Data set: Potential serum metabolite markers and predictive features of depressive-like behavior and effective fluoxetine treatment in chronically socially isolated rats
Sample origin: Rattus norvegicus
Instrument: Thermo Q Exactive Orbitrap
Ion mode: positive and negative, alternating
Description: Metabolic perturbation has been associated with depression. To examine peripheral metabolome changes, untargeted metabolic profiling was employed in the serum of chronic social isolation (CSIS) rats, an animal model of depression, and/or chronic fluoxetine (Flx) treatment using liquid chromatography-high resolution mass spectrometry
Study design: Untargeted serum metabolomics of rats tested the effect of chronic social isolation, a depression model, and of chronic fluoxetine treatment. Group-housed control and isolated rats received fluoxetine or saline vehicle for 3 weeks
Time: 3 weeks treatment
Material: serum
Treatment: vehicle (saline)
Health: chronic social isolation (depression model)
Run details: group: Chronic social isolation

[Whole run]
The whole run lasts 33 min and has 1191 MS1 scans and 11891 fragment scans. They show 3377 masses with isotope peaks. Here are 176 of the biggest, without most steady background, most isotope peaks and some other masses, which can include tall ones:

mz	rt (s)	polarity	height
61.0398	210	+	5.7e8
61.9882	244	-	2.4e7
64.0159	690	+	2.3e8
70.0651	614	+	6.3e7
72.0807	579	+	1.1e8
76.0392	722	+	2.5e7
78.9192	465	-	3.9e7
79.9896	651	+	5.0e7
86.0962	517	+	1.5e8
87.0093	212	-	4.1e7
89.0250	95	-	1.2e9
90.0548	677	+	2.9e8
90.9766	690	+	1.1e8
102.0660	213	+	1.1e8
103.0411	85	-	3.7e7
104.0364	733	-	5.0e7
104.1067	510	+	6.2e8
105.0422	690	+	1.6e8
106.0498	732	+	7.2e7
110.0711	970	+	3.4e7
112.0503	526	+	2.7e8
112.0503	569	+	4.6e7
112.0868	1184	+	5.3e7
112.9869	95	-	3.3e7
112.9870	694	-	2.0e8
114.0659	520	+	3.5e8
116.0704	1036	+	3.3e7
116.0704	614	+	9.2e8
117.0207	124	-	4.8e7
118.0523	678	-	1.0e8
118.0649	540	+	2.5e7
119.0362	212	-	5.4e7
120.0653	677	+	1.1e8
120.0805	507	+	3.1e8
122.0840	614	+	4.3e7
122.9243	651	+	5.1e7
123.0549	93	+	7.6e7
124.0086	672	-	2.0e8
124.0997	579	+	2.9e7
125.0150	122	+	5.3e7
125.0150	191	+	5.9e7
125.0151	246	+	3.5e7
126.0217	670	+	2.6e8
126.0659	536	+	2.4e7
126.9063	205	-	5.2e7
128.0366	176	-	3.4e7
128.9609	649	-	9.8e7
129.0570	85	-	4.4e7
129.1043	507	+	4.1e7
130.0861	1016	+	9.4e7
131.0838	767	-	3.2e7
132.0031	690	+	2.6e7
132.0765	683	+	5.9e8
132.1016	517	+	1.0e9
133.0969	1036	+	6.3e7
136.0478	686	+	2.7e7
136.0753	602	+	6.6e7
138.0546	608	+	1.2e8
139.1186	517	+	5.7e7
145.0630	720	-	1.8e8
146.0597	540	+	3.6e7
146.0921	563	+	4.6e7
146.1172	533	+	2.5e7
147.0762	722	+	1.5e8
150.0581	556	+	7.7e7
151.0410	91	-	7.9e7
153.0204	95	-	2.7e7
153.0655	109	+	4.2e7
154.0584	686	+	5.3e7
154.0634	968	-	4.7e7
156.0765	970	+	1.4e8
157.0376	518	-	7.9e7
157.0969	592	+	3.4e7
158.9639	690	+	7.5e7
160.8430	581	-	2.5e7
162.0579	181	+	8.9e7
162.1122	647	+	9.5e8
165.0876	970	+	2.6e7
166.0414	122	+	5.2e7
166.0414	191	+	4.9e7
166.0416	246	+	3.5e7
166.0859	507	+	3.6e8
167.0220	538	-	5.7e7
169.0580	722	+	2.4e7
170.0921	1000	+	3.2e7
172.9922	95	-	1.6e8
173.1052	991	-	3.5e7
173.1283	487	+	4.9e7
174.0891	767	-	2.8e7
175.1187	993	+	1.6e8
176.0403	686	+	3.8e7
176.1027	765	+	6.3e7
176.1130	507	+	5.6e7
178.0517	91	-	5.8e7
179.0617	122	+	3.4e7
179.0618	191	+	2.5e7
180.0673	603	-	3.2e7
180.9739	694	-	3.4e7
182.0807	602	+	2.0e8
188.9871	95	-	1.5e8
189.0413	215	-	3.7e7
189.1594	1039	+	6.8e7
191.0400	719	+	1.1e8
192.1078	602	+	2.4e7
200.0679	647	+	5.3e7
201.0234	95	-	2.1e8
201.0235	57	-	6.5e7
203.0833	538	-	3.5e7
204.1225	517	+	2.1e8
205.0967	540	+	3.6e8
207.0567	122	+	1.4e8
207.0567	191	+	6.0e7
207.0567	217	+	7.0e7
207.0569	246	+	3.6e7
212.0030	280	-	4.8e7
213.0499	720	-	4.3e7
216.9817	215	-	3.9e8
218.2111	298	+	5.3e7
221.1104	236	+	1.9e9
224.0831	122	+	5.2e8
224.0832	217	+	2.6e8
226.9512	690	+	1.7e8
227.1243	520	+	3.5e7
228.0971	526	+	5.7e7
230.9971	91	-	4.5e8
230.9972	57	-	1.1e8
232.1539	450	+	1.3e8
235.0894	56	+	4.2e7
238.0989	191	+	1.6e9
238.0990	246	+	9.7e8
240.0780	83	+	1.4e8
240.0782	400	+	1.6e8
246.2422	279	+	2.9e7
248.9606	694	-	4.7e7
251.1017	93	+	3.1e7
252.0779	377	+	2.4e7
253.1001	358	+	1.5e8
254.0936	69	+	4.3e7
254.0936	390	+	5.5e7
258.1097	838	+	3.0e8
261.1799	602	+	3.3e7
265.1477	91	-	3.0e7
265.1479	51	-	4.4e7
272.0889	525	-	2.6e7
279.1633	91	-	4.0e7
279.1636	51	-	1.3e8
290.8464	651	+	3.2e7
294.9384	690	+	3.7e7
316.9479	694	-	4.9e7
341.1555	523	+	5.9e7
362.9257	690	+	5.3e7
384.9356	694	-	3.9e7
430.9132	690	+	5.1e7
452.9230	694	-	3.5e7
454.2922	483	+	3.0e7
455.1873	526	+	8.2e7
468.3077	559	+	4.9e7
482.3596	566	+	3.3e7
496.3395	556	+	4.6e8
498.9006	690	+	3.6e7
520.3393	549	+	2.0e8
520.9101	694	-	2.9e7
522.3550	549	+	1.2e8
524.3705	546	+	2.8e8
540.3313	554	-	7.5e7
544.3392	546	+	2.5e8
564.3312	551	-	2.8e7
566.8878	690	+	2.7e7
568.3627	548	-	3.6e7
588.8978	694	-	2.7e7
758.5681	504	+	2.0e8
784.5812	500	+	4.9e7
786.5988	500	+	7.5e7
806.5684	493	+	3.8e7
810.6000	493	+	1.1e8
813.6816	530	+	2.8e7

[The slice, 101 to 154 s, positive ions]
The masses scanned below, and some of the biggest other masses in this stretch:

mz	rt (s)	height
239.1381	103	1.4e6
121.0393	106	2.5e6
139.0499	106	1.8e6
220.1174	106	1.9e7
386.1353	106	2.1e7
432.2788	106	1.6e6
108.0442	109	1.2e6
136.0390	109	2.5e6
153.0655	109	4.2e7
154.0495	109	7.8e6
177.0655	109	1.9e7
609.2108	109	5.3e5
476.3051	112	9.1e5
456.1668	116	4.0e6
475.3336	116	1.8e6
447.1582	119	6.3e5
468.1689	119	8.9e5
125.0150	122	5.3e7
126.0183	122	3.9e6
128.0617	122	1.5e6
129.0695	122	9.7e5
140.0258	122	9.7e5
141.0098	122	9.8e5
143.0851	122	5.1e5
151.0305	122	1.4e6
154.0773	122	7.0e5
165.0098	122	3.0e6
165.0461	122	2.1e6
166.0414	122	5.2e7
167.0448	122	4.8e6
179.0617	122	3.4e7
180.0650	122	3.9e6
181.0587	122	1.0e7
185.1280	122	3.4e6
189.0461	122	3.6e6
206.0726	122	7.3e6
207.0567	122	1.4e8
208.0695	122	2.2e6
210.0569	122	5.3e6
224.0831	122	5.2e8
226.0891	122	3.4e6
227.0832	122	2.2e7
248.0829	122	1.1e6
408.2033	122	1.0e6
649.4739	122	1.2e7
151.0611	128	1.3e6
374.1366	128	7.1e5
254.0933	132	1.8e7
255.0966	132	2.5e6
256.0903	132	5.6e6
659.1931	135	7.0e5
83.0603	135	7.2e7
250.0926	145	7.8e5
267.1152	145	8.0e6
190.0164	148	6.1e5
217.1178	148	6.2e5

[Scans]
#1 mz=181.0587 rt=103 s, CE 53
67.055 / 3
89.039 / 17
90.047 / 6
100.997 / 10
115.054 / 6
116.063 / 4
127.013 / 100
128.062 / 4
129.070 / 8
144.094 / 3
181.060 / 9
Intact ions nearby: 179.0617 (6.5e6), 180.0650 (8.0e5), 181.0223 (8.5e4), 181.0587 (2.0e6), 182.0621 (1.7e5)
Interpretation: Composition C11H12Cl+; not identified further. What was isolated is the M+2 isotope of that ion.

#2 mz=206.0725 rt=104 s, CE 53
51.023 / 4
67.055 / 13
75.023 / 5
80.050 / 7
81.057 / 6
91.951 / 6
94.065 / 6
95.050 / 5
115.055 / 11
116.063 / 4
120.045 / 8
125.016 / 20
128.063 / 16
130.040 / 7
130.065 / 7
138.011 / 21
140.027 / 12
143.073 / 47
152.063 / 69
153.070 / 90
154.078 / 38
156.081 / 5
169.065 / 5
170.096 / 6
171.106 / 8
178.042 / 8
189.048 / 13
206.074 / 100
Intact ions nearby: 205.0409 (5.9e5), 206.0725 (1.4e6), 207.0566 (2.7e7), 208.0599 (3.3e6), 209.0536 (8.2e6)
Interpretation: Composition C12H13ClN+; not identified further. This ion alone may not settle the call.
Peak assignments:
  51.023: C4H3+
  67.055: C5H7+
  80.050: C5H6N+
  94.065: C6H8N+
  115.055: C9H7+ loss of C3H6ClN
  125.016: C7H6Cl+ loss of C5H7N
  128.063: C10H8+•
  130.065: C9H8N+ loss of C3H5Cl
  138.011: C7H5ClN+ loss of C5H8
  140.027: C7H7ClN+ loss of C5H6
  143.073: C10H9N+•
  154.078: C12H10+•
  170.096: C12H12N+ loss of HCl
  178.042: C10H9ClN+ loss of C2H4
  189.048: C12H10Cl+ loss of NH3
  206.074: C12H13ClN+ (precursor)

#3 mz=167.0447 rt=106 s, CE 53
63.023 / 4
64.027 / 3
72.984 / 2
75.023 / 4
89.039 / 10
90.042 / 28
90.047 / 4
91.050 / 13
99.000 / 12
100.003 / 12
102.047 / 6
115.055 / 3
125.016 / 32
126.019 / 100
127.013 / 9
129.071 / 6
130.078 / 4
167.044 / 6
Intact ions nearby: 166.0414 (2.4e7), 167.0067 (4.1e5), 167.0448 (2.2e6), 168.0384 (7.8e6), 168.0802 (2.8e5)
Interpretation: Composition C9H9ClN+; not identified further. What was isolated is the M+1 isotope of that ion.

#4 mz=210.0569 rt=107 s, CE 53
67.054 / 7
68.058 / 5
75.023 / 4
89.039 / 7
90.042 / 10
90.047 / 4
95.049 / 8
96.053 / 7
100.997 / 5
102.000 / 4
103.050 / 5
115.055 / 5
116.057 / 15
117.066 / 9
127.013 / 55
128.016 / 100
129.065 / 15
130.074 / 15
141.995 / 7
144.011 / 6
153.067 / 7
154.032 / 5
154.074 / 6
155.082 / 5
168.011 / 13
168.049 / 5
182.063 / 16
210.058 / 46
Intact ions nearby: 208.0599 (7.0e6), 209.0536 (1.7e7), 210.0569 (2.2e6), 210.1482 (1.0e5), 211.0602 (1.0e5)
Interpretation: Likely iron adduct ion: FeC9H16NO+.

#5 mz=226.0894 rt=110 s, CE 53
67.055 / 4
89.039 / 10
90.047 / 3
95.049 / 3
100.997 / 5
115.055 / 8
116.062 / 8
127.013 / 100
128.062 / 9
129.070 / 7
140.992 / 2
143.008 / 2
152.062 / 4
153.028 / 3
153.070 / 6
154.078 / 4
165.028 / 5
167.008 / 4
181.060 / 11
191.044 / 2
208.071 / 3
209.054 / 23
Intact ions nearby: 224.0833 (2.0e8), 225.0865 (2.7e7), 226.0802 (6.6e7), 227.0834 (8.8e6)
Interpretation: No confident match or formula. The spectrum may be mixed.

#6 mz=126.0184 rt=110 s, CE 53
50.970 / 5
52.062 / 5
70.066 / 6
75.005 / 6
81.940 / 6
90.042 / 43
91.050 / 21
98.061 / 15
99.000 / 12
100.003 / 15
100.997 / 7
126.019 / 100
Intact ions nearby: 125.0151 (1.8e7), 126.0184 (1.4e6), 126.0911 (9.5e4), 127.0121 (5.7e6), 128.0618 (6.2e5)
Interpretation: Neutral losses: HCl to 90.042.

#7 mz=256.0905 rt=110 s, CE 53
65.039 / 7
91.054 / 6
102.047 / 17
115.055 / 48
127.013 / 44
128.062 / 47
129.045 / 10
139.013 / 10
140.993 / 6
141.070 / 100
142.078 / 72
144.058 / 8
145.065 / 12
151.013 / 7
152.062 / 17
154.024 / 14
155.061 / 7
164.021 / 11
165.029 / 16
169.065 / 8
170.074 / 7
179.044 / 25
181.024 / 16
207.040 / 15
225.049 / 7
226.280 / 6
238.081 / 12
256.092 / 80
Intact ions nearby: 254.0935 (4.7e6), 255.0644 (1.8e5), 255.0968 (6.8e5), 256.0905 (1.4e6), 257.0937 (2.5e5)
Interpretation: Tentative composition C13H17ClNO2+. What was isolated is the M+2 isotope of that ion.

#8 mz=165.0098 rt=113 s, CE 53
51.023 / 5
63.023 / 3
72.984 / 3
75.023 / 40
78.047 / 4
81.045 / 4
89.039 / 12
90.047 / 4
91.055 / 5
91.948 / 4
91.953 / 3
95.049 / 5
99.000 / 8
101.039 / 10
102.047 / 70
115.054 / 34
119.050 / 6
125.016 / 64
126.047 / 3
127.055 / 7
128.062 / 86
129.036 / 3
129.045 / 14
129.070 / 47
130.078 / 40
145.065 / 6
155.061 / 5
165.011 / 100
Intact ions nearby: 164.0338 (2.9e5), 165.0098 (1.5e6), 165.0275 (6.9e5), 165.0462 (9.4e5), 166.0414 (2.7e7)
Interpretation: No annotation. The spectrum may be mixed.

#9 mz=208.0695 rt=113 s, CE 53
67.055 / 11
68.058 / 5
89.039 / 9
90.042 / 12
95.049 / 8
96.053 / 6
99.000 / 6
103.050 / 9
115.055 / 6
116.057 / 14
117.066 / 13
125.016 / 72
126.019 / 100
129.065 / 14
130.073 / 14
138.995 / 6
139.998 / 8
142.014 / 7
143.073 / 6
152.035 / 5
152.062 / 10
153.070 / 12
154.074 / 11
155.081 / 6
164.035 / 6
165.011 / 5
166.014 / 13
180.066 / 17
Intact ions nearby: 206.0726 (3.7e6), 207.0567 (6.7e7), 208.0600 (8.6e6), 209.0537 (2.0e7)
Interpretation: Not annotated. The spectrum may be mixed.

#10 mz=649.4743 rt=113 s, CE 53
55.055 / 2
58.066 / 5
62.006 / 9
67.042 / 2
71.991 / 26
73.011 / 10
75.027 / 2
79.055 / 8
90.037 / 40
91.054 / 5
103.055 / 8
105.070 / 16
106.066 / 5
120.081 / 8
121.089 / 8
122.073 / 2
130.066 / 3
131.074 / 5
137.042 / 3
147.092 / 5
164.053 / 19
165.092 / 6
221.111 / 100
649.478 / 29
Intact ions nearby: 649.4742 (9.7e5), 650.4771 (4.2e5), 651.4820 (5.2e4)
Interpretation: Unknown.

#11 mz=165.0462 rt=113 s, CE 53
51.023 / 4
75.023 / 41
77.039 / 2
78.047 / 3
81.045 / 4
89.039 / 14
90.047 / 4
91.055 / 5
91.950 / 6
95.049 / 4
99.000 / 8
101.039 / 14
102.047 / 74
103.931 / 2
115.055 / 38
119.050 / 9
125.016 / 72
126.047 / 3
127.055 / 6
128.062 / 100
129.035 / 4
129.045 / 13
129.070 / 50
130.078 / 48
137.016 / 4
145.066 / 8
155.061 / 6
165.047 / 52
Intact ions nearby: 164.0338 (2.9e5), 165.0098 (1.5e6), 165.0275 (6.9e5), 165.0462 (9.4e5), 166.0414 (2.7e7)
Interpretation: Composition C10H10Cl+; not identified further. The spectrum may be mixed.
Peak assignments:
  51.023: C4H3+
  89.039: C7H5+ loss of C3H5Cl
  91.055: C7H7+ loss of C3H3Cl
  99.000: C5H4Cl+ loss of C5H6
  101.039: C8H5+ loss of C2H5Cl
  102.047: C8H6+•
  115.055: C9H7+ loss of CH3Cl
  125.016: C7H6Cl+ loss of C3H4
  129.070: C10H9+ loss of HCl
  130.078: C10H10+•
  137.016: C8H6Cl+ loss of C2H4
  165.047: C10H10Cl+ (precursor)
Candidates for C10H11ClO [M+H-H2O]+, with the chance of each:
  1-(4-chlorophenyl)cyclobutan-1-ol, OC1(c2ccc(Cl)cc2)CCC1 (15%)
  1-(2-chlorophenyl)cyclobutan-1-ol, OC1(c2ccccc2Cl)CCC1 (5%)
  none of these (80%)

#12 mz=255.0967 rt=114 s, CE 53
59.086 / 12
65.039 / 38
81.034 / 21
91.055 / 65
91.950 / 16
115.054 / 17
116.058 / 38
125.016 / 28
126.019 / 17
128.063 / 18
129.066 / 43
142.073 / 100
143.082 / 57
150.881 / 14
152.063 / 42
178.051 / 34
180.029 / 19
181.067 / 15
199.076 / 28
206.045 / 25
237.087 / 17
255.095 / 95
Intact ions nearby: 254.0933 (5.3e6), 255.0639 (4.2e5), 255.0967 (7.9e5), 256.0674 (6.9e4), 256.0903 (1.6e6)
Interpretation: Tentative composition C13H17ClNO2+. What was isolated is the M+1 isotope of that ion.

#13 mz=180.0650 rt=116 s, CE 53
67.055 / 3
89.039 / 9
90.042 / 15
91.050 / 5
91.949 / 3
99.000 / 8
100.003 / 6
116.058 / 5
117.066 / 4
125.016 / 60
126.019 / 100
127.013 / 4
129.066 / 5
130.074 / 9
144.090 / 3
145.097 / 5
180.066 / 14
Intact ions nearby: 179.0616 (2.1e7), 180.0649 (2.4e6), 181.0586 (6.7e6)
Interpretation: Composition C11H12Cl+; not identified further. What was isolated is the M+1 isotope of that ion.

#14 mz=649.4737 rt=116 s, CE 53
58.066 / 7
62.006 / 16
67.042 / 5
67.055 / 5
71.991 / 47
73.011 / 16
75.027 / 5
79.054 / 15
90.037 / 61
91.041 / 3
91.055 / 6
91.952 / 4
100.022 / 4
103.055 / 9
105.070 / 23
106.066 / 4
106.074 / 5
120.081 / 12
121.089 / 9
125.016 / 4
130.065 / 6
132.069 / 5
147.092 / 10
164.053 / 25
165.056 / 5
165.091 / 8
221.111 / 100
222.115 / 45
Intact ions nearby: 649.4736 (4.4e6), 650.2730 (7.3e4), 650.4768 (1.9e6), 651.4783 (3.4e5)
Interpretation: Unknown.

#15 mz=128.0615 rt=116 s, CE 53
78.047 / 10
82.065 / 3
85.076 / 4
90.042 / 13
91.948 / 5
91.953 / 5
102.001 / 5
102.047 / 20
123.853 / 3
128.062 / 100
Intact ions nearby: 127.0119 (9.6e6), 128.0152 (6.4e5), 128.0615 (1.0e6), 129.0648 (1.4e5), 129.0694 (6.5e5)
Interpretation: Unassigned.

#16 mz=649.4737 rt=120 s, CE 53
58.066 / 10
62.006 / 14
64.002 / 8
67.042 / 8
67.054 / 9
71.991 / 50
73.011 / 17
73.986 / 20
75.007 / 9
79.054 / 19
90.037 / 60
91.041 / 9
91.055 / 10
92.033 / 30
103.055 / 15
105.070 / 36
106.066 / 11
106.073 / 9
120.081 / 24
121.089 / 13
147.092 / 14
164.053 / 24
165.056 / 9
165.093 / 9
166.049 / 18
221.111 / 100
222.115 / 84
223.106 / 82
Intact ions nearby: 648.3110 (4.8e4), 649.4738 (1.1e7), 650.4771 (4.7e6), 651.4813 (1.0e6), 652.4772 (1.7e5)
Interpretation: Not annotated.

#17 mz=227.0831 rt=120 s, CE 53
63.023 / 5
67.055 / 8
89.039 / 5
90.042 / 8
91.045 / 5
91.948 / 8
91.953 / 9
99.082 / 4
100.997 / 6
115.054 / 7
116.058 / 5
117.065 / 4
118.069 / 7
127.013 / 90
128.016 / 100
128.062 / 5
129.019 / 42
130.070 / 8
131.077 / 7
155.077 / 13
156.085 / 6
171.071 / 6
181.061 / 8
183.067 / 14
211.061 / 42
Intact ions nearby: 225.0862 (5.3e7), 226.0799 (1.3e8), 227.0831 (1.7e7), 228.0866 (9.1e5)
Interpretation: Likely iron adduct ion: FeC9H19N2O+. This scan alone may not settle the call.

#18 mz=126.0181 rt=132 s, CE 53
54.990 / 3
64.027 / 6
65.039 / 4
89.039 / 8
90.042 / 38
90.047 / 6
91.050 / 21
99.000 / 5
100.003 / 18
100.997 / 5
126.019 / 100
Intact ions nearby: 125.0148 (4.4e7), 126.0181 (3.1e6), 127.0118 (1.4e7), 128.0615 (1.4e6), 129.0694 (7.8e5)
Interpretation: Composition C7H6Cl+; not identified further. What was isolated is the M+1 isotope of that ion.

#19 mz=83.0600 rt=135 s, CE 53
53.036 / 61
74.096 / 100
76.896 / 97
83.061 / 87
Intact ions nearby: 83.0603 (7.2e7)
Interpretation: Tentative composition C4H7N2+. This scan alone may not settle the call. Much of the strong signal is not assigned to this ion.

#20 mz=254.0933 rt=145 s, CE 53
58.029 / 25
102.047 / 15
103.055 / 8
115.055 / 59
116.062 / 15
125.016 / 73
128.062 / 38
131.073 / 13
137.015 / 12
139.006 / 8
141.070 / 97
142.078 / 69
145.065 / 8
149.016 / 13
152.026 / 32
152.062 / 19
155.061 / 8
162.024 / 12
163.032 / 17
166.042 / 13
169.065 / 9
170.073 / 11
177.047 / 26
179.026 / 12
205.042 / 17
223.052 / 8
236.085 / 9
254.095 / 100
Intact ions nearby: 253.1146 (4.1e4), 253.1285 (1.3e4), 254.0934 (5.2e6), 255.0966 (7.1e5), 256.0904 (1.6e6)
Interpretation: C13H17ClNO2+; most likely C13H16ClNO2 as [M+H]+. No structure assigned.
Peak assignments:
  58.029: C2H4NO+
  102.047: C8H6+•
  103.055: C8H7+
  115.055: C9H7+
  116.062: C9H8+•
  125.016: C7H6Cl+
  128.062: C10H8+•
  131.073: C9H9N+•
  137.015: C8H6Cl+
  141.070: C11H9+
  142.078: C11H10+•
  145.065: C10H9O+
  149.016: C9H6Cl+
  152.026: C8H7ClN+
  152.062: C12H8+•
  162.024: C10H7Cl+•
  163.032: C10H8Cl+ loss of C3H9NO2
  166.042: C9H9ClN+ loss of C4H8O2
  170.073: C9H13ClN+ loss of C4H4O2
  177.047: C11H10Cl+ loss of C2H7NO2
  179.026: C10H8ClO+ loss of C3H9NO
  205.042: C12H10ClO+
  223.052: C12H12ClO2+ loss of CH5N
  236.085: C13H15ClNO+ loss of H2O
  254.095: C13H17ClNO2+ (precursor)
Candidates for C13H16ClNO2 [M+H]+, with the chance of each:
  4-Hydroxyketamine, CNC1(c2ccccc2Cl)CC(O)CCC1=O (13%)
  Cyclohexanone, 2-(2-chlorophenyl)-6-hydroxy-2-(methylamino), CNC1(c2ccccc2Cl)CCCC(O)C1=O (12%)
  CNC1(c2ccccc2Cl)CCC(O)CC1=O (9%)
  none of these (66%)

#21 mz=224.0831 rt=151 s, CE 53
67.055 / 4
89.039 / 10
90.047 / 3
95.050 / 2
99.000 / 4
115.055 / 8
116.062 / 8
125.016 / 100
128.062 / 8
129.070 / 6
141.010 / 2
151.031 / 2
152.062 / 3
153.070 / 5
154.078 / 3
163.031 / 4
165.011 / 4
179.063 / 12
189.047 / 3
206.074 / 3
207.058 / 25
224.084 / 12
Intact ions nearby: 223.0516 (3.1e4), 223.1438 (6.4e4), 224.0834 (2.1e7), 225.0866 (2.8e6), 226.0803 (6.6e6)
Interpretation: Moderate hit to Norketamine, C1(=O)CCCCC1(N)c1ccccc1Cl; C12H14ClNO as [M+H]+. The formula is firmer than the structure.
Peak assignments:
  67.055: C5H7+
  95.050: C6H7O+
  115.055: C9H7+
  125.016: C7H6Cl+ loss of C5H9NO
  129.070: C10H9+ loss of C2H6ClNO
  141.010: C7H6ClO+ loss of C5H9N
  151.031: C9H8Cl+ loss of C3H7NO
  163.031: C10H8Cl+ loss of C2H7NO
  165.011: C9H6ClO+ loss of C3H9N
  179.063: C11H12Cl+ loss of CH3NO
  189.047: C12H10Cl+ loss of H2O + NH3
  206.074: C12H13ClN+ loss of H2O
  207.058: C12H12ClO+ loss of NH3
  224.084: C12H15ClNO+ (precursor)

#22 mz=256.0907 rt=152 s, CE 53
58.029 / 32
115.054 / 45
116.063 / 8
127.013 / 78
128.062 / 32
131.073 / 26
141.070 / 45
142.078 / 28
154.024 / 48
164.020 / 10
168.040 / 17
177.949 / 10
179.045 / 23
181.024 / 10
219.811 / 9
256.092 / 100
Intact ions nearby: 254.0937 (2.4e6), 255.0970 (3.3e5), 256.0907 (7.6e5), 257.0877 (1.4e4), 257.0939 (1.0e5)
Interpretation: C13H17ClNO2+; most likely C13H16ClNO2 as [M+H]+. No structure assigned. What was isolated is the M+2 isotope of that ion.

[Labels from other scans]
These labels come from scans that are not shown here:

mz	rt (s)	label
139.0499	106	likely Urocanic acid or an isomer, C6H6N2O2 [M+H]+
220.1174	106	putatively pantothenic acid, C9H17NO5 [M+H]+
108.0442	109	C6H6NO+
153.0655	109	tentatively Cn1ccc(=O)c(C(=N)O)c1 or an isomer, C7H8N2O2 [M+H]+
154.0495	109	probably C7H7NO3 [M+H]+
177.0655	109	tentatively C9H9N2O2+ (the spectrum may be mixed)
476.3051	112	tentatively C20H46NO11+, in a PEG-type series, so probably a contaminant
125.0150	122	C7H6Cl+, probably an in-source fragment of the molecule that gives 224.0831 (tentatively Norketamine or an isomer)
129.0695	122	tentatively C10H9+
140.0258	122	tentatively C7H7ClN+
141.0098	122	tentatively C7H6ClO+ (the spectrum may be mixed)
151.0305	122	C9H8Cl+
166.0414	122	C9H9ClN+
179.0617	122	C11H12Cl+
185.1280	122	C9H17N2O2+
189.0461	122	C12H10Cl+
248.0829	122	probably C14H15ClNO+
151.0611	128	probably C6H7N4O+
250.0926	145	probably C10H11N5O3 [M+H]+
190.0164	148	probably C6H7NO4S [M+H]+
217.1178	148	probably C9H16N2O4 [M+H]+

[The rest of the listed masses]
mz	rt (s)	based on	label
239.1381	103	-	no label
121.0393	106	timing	probably [M+H-H2O]+ of the molecule that gives 139.0499 (likely Urocanic acid or an isomer)
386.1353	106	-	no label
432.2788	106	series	probably a PEG-type polymer or detergent, in a series 44.026 Da apart in neutral mass
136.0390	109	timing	probably [M+H-H2O]+ of the molecule that gives 154.0495 (C7H7NO3)
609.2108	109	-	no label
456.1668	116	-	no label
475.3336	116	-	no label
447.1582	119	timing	probably [2M+H]+ of the molecule that gives 224.0831 (tentatively Norketamine or an isomer)
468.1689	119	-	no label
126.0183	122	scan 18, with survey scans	probably an isotope peak of 125.0150
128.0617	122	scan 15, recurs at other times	no label (perhaps background, or a peak's tail)
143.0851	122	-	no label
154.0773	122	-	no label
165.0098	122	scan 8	no label
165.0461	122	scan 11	C10H10Cl+ (the spectrum may be mixed)
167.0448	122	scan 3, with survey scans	probably an isotope peak of 166.0414
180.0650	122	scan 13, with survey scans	probably an isotope peak of 179.0617
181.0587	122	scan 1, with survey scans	probably an isotope peak of 179.0617
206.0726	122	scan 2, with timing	probably [M+H-H2O]+ of the molecule that gives 224.0831 (tentatively Norketamine or an isomer)
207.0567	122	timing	probably [M+H-NH3]+ of the molecule that gives 224.0831 (tentatively Norketamine or an isomer)
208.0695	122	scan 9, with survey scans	probably an isotope peak of 206.0726
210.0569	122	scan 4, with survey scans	probably an isotope peak of 207.0567
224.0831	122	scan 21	tentatively Norketamine or an isomer, C12H14ClNO [M+H]+
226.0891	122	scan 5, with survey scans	probably an isotope peak of 224.0831
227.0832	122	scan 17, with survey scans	probably an isotope peak of 224.0831
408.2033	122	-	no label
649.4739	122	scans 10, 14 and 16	no label
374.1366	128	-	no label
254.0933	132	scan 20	probably C13H16ClNO2 [M+H]+
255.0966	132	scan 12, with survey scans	probably an isotope peak of 254.0933
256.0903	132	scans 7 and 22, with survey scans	probably an isotope peak of 254.0933
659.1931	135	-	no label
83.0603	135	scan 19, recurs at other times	tentatively C4H7N2+ (the spectrum may be mixed) (perhaps background, or a peak's tail)
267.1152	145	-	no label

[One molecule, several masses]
- At 106 s, 2 masses probably come from one molecule, likely Urocanic acid or an isomer (C6H6N2O2): 139.0499 [M+H]+ and 121.0393 [M+H-H2O]+.
- At 109 s, 2 masses probably come from one molecule, C7H7NO3: 154.0495 [M+H]+ and 136.0390 [M+H-H2O]+.
- At 122 s, 5 masses probably come from one molecule, tentatively Norketamine or an isomer (C12H14ClNO): 224.0831 [M+H]+, 206.0726 [M+H-H2O]+, 447.1582 [2M+H]+, 207.0567 [M+H-NH3]+ and 125.0150 fragment.